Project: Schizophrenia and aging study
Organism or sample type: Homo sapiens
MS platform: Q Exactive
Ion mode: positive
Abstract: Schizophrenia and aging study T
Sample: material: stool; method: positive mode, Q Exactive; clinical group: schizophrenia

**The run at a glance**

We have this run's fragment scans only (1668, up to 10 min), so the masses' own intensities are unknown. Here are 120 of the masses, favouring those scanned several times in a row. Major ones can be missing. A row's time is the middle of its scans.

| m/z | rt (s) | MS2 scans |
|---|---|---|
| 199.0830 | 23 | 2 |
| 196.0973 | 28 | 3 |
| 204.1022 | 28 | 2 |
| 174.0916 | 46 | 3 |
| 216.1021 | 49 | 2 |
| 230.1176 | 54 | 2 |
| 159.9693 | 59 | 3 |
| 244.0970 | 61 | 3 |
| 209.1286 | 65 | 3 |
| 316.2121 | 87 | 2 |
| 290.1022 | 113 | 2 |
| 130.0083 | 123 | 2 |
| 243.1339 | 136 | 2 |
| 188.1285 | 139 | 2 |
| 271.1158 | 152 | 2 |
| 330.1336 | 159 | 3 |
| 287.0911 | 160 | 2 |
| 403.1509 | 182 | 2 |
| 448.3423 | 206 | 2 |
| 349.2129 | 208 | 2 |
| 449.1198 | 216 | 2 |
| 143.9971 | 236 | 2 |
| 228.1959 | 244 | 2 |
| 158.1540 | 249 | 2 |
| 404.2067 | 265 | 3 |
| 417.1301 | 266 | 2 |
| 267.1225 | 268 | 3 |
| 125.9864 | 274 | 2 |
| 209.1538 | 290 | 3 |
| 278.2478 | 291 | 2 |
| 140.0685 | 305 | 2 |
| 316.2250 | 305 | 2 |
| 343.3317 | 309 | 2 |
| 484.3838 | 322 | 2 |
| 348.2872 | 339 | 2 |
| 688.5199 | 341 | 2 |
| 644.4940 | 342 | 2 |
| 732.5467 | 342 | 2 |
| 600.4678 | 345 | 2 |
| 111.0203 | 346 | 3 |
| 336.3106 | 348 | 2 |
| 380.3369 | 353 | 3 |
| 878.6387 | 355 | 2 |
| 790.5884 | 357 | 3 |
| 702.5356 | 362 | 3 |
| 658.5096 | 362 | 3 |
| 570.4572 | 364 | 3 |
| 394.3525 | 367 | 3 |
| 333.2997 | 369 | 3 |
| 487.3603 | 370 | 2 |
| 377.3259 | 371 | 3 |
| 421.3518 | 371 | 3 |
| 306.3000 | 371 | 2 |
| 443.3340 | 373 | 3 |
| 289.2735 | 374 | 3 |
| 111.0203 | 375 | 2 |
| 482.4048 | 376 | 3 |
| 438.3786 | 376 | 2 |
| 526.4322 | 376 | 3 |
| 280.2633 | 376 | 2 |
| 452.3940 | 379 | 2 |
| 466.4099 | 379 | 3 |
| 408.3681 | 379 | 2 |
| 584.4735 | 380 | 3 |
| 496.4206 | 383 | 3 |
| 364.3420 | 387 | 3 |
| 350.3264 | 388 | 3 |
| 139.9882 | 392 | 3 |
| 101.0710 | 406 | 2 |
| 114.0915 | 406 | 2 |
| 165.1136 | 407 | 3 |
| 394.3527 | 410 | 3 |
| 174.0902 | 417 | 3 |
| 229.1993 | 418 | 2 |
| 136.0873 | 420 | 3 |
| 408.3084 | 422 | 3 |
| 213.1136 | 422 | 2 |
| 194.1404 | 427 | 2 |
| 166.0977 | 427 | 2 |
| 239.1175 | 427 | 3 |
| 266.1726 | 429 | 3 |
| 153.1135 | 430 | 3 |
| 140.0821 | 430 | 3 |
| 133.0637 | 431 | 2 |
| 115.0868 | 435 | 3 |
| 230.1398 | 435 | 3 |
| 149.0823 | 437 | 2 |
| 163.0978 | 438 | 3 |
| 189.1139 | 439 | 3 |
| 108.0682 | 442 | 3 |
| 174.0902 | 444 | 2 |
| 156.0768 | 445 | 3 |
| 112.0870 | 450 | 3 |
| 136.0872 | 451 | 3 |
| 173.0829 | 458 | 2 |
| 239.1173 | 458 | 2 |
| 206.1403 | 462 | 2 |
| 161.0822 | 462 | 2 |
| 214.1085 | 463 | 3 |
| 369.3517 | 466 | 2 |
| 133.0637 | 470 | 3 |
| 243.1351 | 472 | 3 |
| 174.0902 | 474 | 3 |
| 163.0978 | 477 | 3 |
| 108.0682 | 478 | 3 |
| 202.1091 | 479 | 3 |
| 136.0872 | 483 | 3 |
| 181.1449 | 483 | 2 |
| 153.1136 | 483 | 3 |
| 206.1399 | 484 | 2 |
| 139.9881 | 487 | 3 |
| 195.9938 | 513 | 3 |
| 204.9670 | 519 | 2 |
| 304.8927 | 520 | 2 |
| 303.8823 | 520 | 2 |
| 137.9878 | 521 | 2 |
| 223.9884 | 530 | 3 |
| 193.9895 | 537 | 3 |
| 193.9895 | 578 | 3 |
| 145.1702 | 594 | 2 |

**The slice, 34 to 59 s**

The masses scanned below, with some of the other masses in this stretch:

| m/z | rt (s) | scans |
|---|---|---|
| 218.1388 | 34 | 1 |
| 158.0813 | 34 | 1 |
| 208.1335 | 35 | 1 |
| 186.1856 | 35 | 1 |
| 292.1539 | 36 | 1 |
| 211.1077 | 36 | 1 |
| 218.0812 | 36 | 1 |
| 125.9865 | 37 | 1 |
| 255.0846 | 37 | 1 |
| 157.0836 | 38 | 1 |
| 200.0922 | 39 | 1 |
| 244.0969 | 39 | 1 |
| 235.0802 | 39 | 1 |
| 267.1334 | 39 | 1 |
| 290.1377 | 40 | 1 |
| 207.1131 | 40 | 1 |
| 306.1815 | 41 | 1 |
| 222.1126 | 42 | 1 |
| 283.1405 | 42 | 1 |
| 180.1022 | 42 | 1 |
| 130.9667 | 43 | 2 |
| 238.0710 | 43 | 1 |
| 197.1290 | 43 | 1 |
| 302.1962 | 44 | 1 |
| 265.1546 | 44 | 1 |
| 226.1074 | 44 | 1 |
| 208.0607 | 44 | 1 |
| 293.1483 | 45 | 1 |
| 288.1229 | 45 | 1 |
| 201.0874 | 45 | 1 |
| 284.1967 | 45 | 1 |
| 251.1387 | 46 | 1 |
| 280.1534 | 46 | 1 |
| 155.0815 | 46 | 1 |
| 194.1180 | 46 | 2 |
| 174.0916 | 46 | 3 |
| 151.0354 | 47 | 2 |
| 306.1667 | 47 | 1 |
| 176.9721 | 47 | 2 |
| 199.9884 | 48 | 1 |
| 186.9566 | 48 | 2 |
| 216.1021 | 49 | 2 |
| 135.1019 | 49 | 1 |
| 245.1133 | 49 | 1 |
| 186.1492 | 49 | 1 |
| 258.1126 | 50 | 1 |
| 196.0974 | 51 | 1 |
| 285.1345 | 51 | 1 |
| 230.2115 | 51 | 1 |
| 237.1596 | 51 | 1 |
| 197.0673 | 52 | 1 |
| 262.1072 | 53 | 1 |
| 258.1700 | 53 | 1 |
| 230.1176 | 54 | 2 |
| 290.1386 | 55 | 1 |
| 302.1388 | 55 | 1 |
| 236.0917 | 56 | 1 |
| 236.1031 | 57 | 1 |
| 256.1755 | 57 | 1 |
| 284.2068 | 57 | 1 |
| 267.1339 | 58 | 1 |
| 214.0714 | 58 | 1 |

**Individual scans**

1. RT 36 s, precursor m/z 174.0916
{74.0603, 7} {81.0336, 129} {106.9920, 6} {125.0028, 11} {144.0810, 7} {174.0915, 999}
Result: Composition C11H12NO+; not identified further. (p = 0.93).
Peak assignments:
  74.0603: C3H8NO+
  81.0336: C5H5O+ (C6H7N lost)
  144.0810: C10H10N+ (CH2O lost)
  174.0915: C11H12NO+ precursor

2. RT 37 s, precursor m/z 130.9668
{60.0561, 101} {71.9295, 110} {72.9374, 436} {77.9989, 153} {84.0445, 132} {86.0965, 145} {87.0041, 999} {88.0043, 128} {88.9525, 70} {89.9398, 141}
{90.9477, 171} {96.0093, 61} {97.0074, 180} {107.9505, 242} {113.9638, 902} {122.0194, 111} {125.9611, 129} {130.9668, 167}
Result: Likely iron adduct ion: FeC2H5NO2+. (p = 0.97)

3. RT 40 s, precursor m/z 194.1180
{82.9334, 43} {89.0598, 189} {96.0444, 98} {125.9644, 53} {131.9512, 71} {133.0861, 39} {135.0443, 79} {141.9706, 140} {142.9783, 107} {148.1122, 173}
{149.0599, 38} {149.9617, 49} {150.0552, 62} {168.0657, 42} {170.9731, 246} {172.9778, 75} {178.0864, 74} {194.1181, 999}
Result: Composition C11H16NO2+; not identified further. A better scan would help confirm this.

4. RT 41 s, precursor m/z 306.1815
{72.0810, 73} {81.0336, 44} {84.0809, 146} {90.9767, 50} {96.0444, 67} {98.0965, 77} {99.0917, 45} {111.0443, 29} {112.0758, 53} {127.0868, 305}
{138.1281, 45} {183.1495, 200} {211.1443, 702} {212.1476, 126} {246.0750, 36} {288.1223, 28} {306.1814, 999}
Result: Best ion formula, uncertain: C16H24N3O3+. (p = 0.51).
Peak assignments:
  72.0810: C4H10N+
  81.0336: C5H5O+
  84.0809: C5H10N+
  96.0444: C5H6NO+
  98.0965: C6H12N+
  99.0917: C5H11N2+
  111.0443: C6H7O2+
  112.0758: C6H10NO+
  127.0868: C6H11N2O+
  138.1281: C9H16N+
  183.1495: C10H19N2O+
  211.1443: C11H19N2O2+ (C5H5NO lost)
  306.1814: C16H24N3O3+ precursor

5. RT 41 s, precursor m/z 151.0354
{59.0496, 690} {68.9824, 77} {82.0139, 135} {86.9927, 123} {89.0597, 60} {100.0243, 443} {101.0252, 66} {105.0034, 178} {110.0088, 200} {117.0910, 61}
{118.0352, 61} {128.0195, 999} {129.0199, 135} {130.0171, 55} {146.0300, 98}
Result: Likely magnesium adduct ion: MgC5H7N2O2+. A better scan would help confirm this. (p = 0.77)

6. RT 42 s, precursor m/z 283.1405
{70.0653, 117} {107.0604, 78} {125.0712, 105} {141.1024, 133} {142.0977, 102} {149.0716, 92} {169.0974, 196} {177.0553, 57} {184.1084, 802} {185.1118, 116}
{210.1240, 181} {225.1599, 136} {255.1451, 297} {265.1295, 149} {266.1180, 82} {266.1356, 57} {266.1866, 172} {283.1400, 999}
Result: Best ion formula, uncertain: C12H19N4O4+. (p = 0.51).
Peak assignments:
  70.0653: C4H8N+
  107.0604: C6H7N2+
  125.0712: C6H9N2O+
  141.1024: C7H13N2O+
  142.0977: C6H12N3O+
  149.0716: C8H9N2O+
  169.0974: C8H13N2O2+
  177.0553: C10H9O3+
  184.1084: C8H14N3O2+ (C4H5NO2 lost)
  210.1240: C10H16N3O2+ (C2H3NO2 lost)
  255.1451: C11H19N4O3+ (CO lost)
  265.1295: C12H17N4O3+ (H2O lost)
  283.1400: C12H19N4O4+ precursor

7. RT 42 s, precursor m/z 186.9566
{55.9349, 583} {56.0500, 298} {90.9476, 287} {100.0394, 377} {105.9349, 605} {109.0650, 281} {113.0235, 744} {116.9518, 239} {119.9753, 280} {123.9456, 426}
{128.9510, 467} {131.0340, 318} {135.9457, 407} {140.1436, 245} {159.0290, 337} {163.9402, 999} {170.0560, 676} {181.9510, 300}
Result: Likely inorganic or metal-containing ion. (p = 0.80)

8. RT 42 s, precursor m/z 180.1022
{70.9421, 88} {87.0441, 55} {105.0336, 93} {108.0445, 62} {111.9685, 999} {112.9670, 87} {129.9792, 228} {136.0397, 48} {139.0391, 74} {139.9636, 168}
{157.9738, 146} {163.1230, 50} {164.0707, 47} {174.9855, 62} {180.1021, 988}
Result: Best ion formula, uncertain: C10H14NO2+. Some main peaks are unassigned, so the spectrum may be mixed.

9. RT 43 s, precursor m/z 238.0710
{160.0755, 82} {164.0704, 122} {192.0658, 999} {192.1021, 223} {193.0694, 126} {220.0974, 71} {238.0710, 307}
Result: Ion C11H12NO5+, likely [M+H]+ of C11H11NO5; structure open. (p = 0.95).
Peak assignments:
  160.0755: C10H10NO+ (CH2O4 lost)
  164.0704: C9H10NO2+ (C2H2O3 lost)
  192.0658: C10H10NO3+ (CH2O2 lost)
  238.0710: C11H12NO5+ precursor

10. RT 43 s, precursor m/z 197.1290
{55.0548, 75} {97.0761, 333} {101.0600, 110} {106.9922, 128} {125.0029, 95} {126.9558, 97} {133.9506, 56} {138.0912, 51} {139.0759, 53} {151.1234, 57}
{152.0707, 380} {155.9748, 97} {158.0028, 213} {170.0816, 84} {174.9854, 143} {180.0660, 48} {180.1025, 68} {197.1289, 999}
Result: Composition C10H17N2O2+; not identified further. A better scan would help confirm this. (p = 0.95).
Peak assignments:
  55.0548: C4H7+
  97.0761: C5H9N2+
  101.0600: C5H9O2+ (C5H8N2 lost)
  138.0912: C8H12NO+ (C2H5NO lost)
  139.0759: C8H11O2+ (C2H6N2 lost)
  151.1234: C9H15N2+ (CH2O2 lost)
  152.0707: C8H10NO2+ (C2H7N lost)
  180.1025: C10H14NO2+ (NH3 lost)
  197.1289: C10H17N2O2+ precursor
Structure candidates for C10H13NO2 [M+NH4]+, most likely first:
  phenacetin, CCOc1ccc(NC(C)=O)cc1, p=0.17
  none of these, p=0.83

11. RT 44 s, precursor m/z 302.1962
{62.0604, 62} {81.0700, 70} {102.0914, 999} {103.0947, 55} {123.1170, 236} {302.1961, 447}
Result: Tentatively CC1(C)CC(OC(=O)CCC(=O)O)CC(C)(C)N1CCO (C15H27NO5, [M+H]+). (p = 0.66).
Peak assignments:
  62.0604: C2H8NO+
  81.0700: C6H9+
  102.0914: C5H12NO+
  123.1170: C9H15+
  302.1961: C15H28NO5+ precursor
Structure candidates for C15H27NO5 [M+H]+, most likely first:
  CC1(C)CC(OC(=O)CCC(=O)O)CC(C)(C)N1CCO, p=0.66
  CC1(C)CC(O)CC(C)(C)N1CCOC(=O)CCC(=O)O, p=0.05
  CCON1C(C)(C)CC(OC(=O)CCC(=O)O)CC1(C)C, p=0.04
  CC(O)N1C(C)(C)CC(OC(=O)CCC(=O)O)CC1(C)C, p=0.03
  none of these, p=0.22

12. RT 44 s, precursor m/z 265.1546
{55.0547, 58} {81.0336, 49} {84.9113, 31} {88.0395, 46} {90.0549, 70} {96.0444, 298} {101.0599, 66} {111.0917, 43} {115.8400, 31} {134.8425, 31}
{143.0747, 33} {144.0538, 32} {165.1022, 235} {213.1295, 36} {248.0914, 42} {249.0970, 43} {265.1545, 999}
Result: Best ion formula, uncertain: C14H21N2O3+. (p = 0.78).
Peak assignments:
  55.0547: C4H7+
  81.0336: C5H5O+
  88.0395: C3H6NO2+
  90.0549: C3H8NO2+
  96.0444: C5H6NO+
  101.0599: C5H9O2+
  111.0917: C6H11N2+
  165.1022: C9H13N2O+
  265.1545: C14H21N2O3+ precursor

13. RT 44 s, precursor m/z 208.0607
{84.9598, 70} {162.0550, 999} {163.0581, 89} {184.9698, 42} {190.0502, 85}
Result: Ion C10H10NO4+, likely [M+H]+ of C10H9NO4; structure open. (p = 0.90).
Peak assignments:
  162.0550: C9H8NO2+ (CH2O2 lost)
  190.0502: C10H8NO3+ (H2O lost)

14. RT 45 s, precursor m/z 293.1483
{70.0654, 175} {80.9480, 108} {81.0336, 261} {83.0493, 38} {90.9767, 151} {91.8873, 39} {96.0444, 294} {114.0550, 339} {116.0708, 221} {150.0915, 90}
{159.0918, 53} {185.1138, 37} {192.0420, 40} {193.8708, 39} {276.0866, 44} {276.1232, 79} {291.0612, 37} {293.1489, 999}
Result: Neutral losses: NH3 to 276.1232. Candidate ion formulas, none certain: C15H21N2O4+ 0.55. Under C15H21N2O4+: assigned ions: 276.1232 C15H18NO4+, 159.0918 C10H11N2+, 150.0915 C9H12NO+, 116.0708 C5H10NO2+, 114.0550 C5H8NO2+, 96.0444 C5H6NO+, 83.0493 C5H7O+, 81.0336 C5H5O+, 70.0654 C4H8N+.

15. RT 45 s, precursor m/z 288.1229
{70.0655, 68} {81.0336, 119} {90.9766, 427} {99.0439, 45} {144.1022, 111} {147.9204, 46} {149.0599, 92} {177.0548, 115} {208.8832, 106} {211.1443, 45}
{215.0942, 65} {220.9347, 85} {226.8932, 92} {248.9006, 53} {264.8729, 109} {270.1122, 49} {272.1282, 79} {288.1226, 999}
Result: Ion C16H18NO4+, likely [M+H]+ of C16H17NO4; structure open.

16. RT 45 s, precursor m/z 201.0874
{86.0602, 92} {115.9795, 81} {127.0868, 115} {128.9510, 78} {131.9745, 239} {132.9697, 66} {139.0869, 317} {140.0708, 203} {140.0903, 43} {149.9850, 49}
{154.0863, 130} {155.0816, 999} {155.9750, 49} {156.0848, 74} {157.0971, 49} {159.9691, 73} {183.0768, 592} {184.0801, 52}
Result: Ion C8H13N2O4+, likely [M+H]+ of C8H12N2O4; structure open. (p = 0.95).
Peak assignments:
  86.0602: C4H8NO+
  127.0868: C6H11N2O+ (C2H2O3 lost)
  139.0869: C7H11N2O+ (CH2O3 lost)
  140.0708: C7H10NO2+ (CH3NO2 lost)
  155.0816: C7H11N2O2+ (CH2O2 lost)
  157.0971: C7H13N2O2+ (CO2 lost)
  183.0768: C8H11N2O3+ (H2O lost)

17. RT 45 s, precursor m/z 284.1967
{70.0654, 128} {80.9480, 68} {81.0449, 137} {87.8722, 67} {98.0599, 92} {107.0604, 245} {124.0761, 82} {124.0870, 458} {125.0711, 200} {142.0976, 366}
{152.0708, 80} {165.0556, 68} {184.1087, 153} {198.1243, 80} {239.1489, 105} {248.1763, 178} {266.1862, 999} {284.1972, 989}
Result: Ion C14H26N3O3+, likely [M+H]+ of C14H25N3O3; structure open. (p = 0.95).
Peak assignments:
  70.0654: C4H8N+
  81.0449: C4H5N2+
  98.0599: C5H8NO+
  107.0604: C6H7N2+
  124.0761: C7H10NO+
  124.0870: C6H10N3+
  125.0711: C6H9N2O+
  142.0976: C6H12N3O+
  152.0708: C8H10NO2+
  184.1087: C8H14N3O2+
  198.1243: C9H16N3O2+ (C5H10O lost)
  248.1763: C14H22N3O+ (2 H2O lost)
  266.1862: C14H24N3O2+ (H2O lost)
  284.1972: C14H26N3O3+ precursor
Structure candidates for C14H25N3O3 [M+H]+, most likely first:
  CCCCCC(O)CC(=O)NC(CO)Cc1cnc[nH]1 (in silico), p=0.07
  CCC(O)CCCCC(=O)NC(CO)Cc1cnc[nH]1 (in silico), p=0.03
  O=C(CCCCCCCO)NC(CO)Cc1cnc[nH]1 (in silico), p=0.03
  none of these, p=0.87

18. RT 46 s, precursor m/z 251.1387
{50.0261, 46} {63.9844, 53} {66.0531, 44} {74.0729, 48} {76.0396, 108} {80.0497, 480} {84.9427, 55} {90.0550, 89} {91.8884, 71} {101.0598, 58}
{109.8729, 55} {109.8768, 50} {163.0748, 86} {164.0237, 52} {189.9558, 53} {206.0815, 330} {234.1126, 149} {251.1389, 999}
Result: Best ion formula, uncertain: C13H19N2O3+. (p = 0.89).
Peak assignments:
  76.0396: C2H6NO2+
  80.0497: C5H6N+
  90.0550: C3H8NO2+
  101.0598: C5H9O2+
  163.0748: C10H11O2+ (C3H8N2O lost)
  206.0815: C11H12NO3+ (C2H7N lost)
  234.1126: C13H16NO3+ (NH3 lost)
  251.1389: C13H19N2O3+ precursor

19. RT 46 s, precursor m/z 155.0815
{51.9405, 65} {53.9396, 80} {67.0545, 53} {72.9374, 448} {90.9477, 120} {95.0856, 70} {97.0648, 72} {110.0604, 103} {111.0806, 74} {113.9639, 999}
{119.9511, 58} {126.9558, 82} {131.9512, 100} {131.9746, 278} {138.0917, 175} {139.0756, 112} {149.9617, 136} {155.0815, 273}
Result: Ion C7H11N2O2+, likely [M+H]+ of C7H10N2O2; structure open. Some main peaks are unassigned, so the spectrum may be mixed.

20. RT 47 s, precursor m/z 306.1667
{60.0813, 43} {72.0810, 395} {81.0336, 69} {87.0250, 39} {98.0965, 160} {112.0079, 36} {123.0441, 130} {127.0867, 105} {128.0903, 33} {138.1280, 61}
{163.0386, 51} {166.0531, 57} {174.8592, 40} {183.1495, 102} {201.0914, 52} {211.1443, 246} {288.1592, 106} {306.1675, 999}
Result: Candidate ion formulas, none certain: C12H24N3O6+ 0.62. If right, neutral C12H23N3O6, [M+H]+. Under C12H24N3O6+: peaks explained: 211.1443 C11H19N2O2+, 183.1495 C10H19N2O+, 163.0386 C9H7O3+, 138.1280 C9H16N+, 127.0867 C6H11N2O+, 123.0441 C7H7O2+, 98.0965 C6H12N+, 81.0336 C5H5O+, 72.0810 C4H10N+, 60.0813 C3H10N+.

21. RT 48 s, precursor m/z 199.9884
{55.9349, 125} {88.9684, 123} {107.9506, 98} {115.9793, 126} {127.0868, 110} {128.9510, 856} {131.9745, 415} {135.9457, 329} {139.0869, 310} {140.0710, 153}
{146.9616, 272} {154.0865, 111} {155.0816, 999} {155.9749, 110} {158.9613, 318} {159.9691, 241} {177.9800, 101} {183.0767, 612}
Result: Likely inorganic or metal-containing ion. (p = 0.80)

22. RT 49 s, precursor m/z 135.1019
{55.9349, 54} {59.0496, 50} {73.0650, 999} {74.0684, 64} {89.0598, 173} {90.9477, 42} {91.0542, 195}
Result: Likely 2-(2-Ethoxyethoxy)ethanol, CCOCCOCCO (C6H14O3, [M+H]+). (p = 0.77). Likely class: Organooxygen compounds. A better scan would help confirm this.
Peak assignments:
  59.0496: C3H7O+ (C3H8O2 lost)
  73.0650: C4H9O+ (C2H6O2 lost)
  89.0598: C4H9O2+ (C2H6O lost)
Structure candidates for C6H14O3 [M+H]+, most likely first:
  2-(2-Ethoxyethoxy)ethanol, CCOCCOCCO, p=0.77
  none of these, p=0.23

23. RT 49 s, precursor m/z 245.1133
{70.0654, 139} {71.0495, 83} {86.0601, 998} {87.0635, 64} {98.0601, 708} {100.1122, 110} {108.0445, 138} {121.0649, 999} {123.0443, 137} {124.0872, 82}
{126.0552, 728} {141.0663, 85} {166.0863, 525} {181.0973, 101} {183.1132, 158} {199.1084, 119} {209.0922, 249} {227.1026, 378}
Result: Ion C10H17N2O5+, likely [M+H]+ of C10H16N2O5; structure open. (p = 0.72). Likely class: Carboxylic acids and derivatives.
Peak assignments:
  70.0654: C4H8N+
  71.0495: C4H7O+
  86.0601: C4H8NO+
  98.0601: C5H8NO+
  100.1122: C6H14N+
  108.0445: C6H6NO+
  121.0649: C8H9O+
  123.0443: C7H7O2+
  126.0552: C6H8NO2+
  141.0663: C6H9N2O2+
  166.0863: C9H12NO2+ (CH5NO3 lost)
  181.0973: C9H13N2O2+ (CH2O2 + H2O lost)
  183.1132: C9H15N2O2+ (CH2O3 lost)
  199.1084: C9H15N2O3+ (CH2O2 lost)
  209.0922: C10H13N2O3+ (2 H2O lost)
  227.1026: C10H15N2O4+ (H2O lost)

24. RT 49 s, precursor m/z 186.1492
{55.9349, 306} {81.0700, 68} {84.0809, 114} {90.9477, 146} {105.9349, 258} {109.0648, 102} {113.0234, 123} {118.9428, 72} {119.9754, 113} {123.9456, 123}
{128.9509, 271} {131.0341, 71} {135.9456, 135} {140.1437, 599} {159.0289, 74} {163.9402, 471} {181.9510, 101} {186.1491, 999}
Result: Ion C10H20NO2+, likely [M+H]+ of C10H19NO2; structure open. Some main peaks are unassigned, so the spectrum may be mixed.

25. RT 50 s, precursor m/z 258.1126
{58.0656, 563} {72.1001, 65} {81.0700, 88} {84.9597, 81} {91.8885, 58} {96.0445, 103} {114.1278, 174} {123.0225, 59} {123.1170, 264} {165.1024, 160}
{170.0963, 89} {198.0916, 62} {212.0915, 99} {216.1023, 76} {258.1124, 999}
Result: Best ion formula, uncertain: C15H16NO3+. (p = 0.76).
Peak assignments:
  58.0656: C3H8N+
  81.0700: C6H9+
  96.0445: C5H6NO+
  170.0963: C12H12N+ (C3H4O3 lost)
  198.0916: C13H12NO+ (C2H4O2 lost)
  216.1023: C13H14NO2+ (C2H2O lost)
  258.1124: C15H16NO3+ precursor

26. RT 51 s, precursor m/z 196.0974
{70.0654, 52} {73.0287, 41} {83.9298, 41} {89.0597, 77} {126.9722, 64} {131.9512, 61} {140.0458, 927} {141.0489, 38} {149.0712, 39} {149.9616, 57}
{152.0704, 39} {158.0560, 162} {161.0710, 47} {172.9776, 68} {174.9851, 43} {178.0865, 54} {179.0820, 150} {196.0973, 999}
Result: Best ion formula, uncertain: C10H14NO3+.

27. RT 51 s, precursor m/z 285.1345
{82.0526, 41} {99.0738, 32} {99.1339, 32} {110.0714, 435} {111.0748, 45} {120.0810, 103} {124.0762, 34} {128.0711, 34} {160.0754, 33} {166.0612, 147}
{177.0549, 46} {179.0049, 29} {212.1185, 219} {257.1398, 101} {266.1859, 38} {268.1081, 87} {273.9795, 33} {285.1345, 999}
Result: Tentatively CYCLO(-HIS-PHE), O=C1NC(Cc2cnc[nH]2)C(=O)NC1Cc1ccccc1 or a related isomer (C15H16N4O2, [M+H]+). (p = 0.69). Likely class: Carboxylic acids and derivatives.
Peak assignments:
  110.0714: C5H8N3+
  120.0810: C8H10N+
  124.0762: C7H10NO+
  128.0711: C6H10NO2+
  160.0754: C10H10NO+
  166.0612: C7H8N3O2+
  212.1185: C13H14N3+ (C2H3NO2 lost)
  257.1398: C14H17N4O+ (CO lost)
  268.1081: C15H14N3O2+ (NH3 lost)
  285.1345: C15H17N4O2+ precursor

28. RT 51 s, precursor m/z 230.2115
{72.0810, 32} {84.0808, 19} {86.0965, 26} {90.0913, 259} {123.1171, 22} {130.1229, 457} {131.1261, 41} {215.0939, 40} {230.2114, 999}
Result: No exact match. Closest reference: 4-Hydroxy-1-(2-hydroxyethyl)-2,2,6,6-tetramethylpiperidine, CC1(C)CC(O)CC(C)(C)N1CCO ([M+H]+ 202.1802), shifted by +28.0313 (+C2H4). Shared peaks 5, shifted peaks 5. So [M+H]+ of C13H27NO2. The scaffold is a hypothesis.
Peak assignments:
  72.0810: C4H10N+
  84.0808: C5H10N+
  86.0965: C5H12N+
  90.0913: C4H12NO+
  123.1171: C9H15+
  130.1229: C7H16NO+
  230.2114: C13H28NO2+ precursor

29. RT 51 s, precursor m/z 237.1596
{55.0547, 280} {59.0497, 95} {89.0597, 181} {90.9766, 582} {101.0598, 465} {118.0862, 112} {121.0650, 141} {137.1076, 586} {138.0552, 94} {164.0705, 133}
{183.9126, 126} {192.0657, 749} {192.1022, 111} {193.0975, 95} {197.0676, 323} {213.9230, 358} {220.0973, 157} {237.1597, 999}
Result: Composition C13H21N2O2+; not identified further. A better scan would help confirm this.

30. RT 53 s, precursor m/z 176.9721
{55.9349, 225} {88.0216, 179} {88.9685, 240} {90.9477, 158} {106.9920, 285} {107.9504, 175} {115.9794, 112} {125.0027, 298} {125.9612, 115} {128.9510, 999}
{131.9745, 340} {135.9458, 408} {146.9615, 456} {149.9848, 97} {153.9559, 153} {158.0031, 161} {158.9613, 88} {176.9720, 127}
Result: Likely inorganic or metal-containing ion. (p = 0.80)

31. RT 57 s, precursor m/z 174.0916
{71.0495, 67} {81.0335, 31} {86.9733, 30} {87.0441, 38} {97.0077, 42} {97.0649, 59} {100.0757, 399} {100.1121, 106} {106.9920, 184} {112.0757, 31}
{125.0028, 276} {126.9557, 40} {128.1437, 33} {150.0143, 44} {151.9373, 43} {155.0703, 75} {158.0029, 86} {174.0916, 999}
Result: Small ions: 100.1121 C6H14N+, 81.0335 C5H5O+.

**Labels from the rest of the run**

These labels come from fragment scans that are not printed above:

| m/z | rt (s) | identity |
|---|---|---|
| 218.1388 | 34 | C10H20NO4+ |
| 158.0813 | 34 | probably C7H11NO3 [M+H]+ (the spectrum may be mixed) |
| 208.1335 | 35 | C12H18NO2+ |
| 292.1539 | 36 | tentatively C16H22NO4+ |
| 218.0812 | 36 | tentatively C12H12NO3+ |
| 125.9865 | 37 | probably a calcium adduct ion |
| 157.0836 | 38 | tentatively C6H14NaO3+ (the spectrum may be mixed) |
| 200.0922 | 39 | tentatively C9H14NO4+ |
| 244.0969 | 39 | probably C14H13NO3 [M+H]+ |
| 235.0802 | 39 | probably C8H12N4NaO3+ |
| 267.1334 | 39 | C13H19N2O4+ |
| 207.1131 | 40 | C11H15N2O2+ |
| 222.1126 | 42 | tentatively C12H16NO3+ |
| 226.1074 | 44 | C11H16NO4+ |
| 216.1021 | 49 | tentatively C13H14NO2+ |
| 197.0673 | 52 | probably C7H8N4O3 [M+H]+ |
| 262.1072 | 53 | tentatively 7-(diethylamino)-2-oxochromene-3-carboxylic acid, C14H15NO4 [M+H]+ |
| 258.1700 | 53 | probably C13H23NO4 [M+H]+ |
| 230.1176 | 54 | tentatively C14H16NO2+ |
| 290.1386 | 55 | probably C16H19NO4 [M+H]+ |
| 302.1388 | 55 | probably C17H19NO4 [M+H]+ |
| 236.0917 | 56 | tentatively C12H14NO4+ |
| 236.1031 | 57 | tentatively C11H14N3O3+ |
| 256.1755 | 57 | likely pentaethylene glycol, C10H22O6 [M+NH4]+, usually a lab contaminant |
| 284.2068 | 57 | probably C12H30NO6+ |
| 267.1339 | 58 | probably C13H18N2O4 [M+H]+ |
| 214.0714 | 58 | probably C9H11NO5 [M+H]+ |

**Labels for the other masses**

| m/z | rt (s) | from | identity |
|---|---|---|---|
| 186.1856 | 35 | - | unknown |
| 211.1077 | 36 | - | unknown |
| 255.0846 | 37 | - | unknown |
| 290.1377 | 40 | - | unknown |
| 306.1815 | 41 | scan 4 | tentatively C16H24N3O3+ |
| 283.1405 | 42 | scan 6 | tentatively C12H19N4O4+ |
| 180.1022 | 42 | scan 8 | tentatively C10H14NO2+ (the spectrum may be mixed) |
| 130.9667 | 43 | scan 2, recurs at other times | probably an iron adduct ion (perhaps background, or a peak's tail) |
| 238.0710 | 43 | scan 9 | probably C11H11NO5 [M+H]+ |
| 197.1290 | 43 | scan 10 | probably C10H17N2O2+ |
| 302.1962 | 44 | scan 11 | tentatively CC1(C)CC(OC(=O)CCC(=O)O)CC(C)(C)N1CCO, C15H27NO5 [M+H]+, usually a lab contaminant |
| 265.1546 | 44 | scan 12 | tentatively C14H21N2O3+ |
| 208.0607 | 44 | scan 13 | probably C10H9NO4 [M+H]+ |
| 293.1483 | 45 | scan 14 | unknown |
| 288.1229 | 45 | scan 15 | probably C16H17NO4 [M+H]+ |
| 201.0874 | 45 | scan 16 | probably C8H12N2O4 [M+H]+ |
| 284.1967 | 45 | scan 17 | probably C14H25N3O3 [M+H]+ |
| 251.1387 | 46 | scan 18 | tentatively C13H19N2O3+ |
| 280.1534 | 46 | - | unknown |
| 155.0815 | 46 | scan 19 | probably C7H10N2O2 [M+H]+ (the spectrum may be mixed) |
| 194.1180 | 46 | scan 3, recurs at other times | probably C11H16NO2+ (perhaps background, or a peak's tail) |
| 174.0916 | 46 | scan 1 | C11H12NO+ |
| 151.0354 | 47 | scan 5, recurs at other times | probably a magnesium adduct ion (perhaps background, or a peak's tail) |
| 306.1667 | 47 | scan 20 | unknown |
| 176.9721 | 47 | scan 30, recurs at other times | probably an inorganic or metal-containing ion (perhaps background, or a peak's tail) |
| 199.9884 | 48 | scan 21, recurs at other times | probably an inorganic or metal-containing ion (perhaps background, or a peak's tail) |
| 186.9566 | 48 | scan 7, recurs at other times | probably an inorganic or metal-containing ion (perhaps background, or a peak's tail) |
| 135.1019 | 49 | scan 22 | likely 2-(2-Ethoxyethoxy)ethanol, C6H14O3 [M+H]+, usually a lab contaminant |
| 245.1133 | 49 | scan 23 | probably C10H16N2O5 [M+H]+ |
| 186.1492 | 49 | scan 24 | probably C10H19NO2 [M+H]+ (the spectrum may be mixed) |
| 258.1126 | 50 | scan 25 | tentatively C15H16NO3+ |
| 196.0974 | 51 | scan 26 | tentatively C10H14NO3+ |
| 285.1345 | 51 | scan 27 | tentatively CYCLO(-HIS-PHE) or an isomer, C15H16N4O2 [M+H]+ |
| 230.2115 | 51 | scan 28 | probably C13H27NO2 [M+H]+ |
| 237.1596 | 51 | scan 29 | probably C13H21N2O2+ |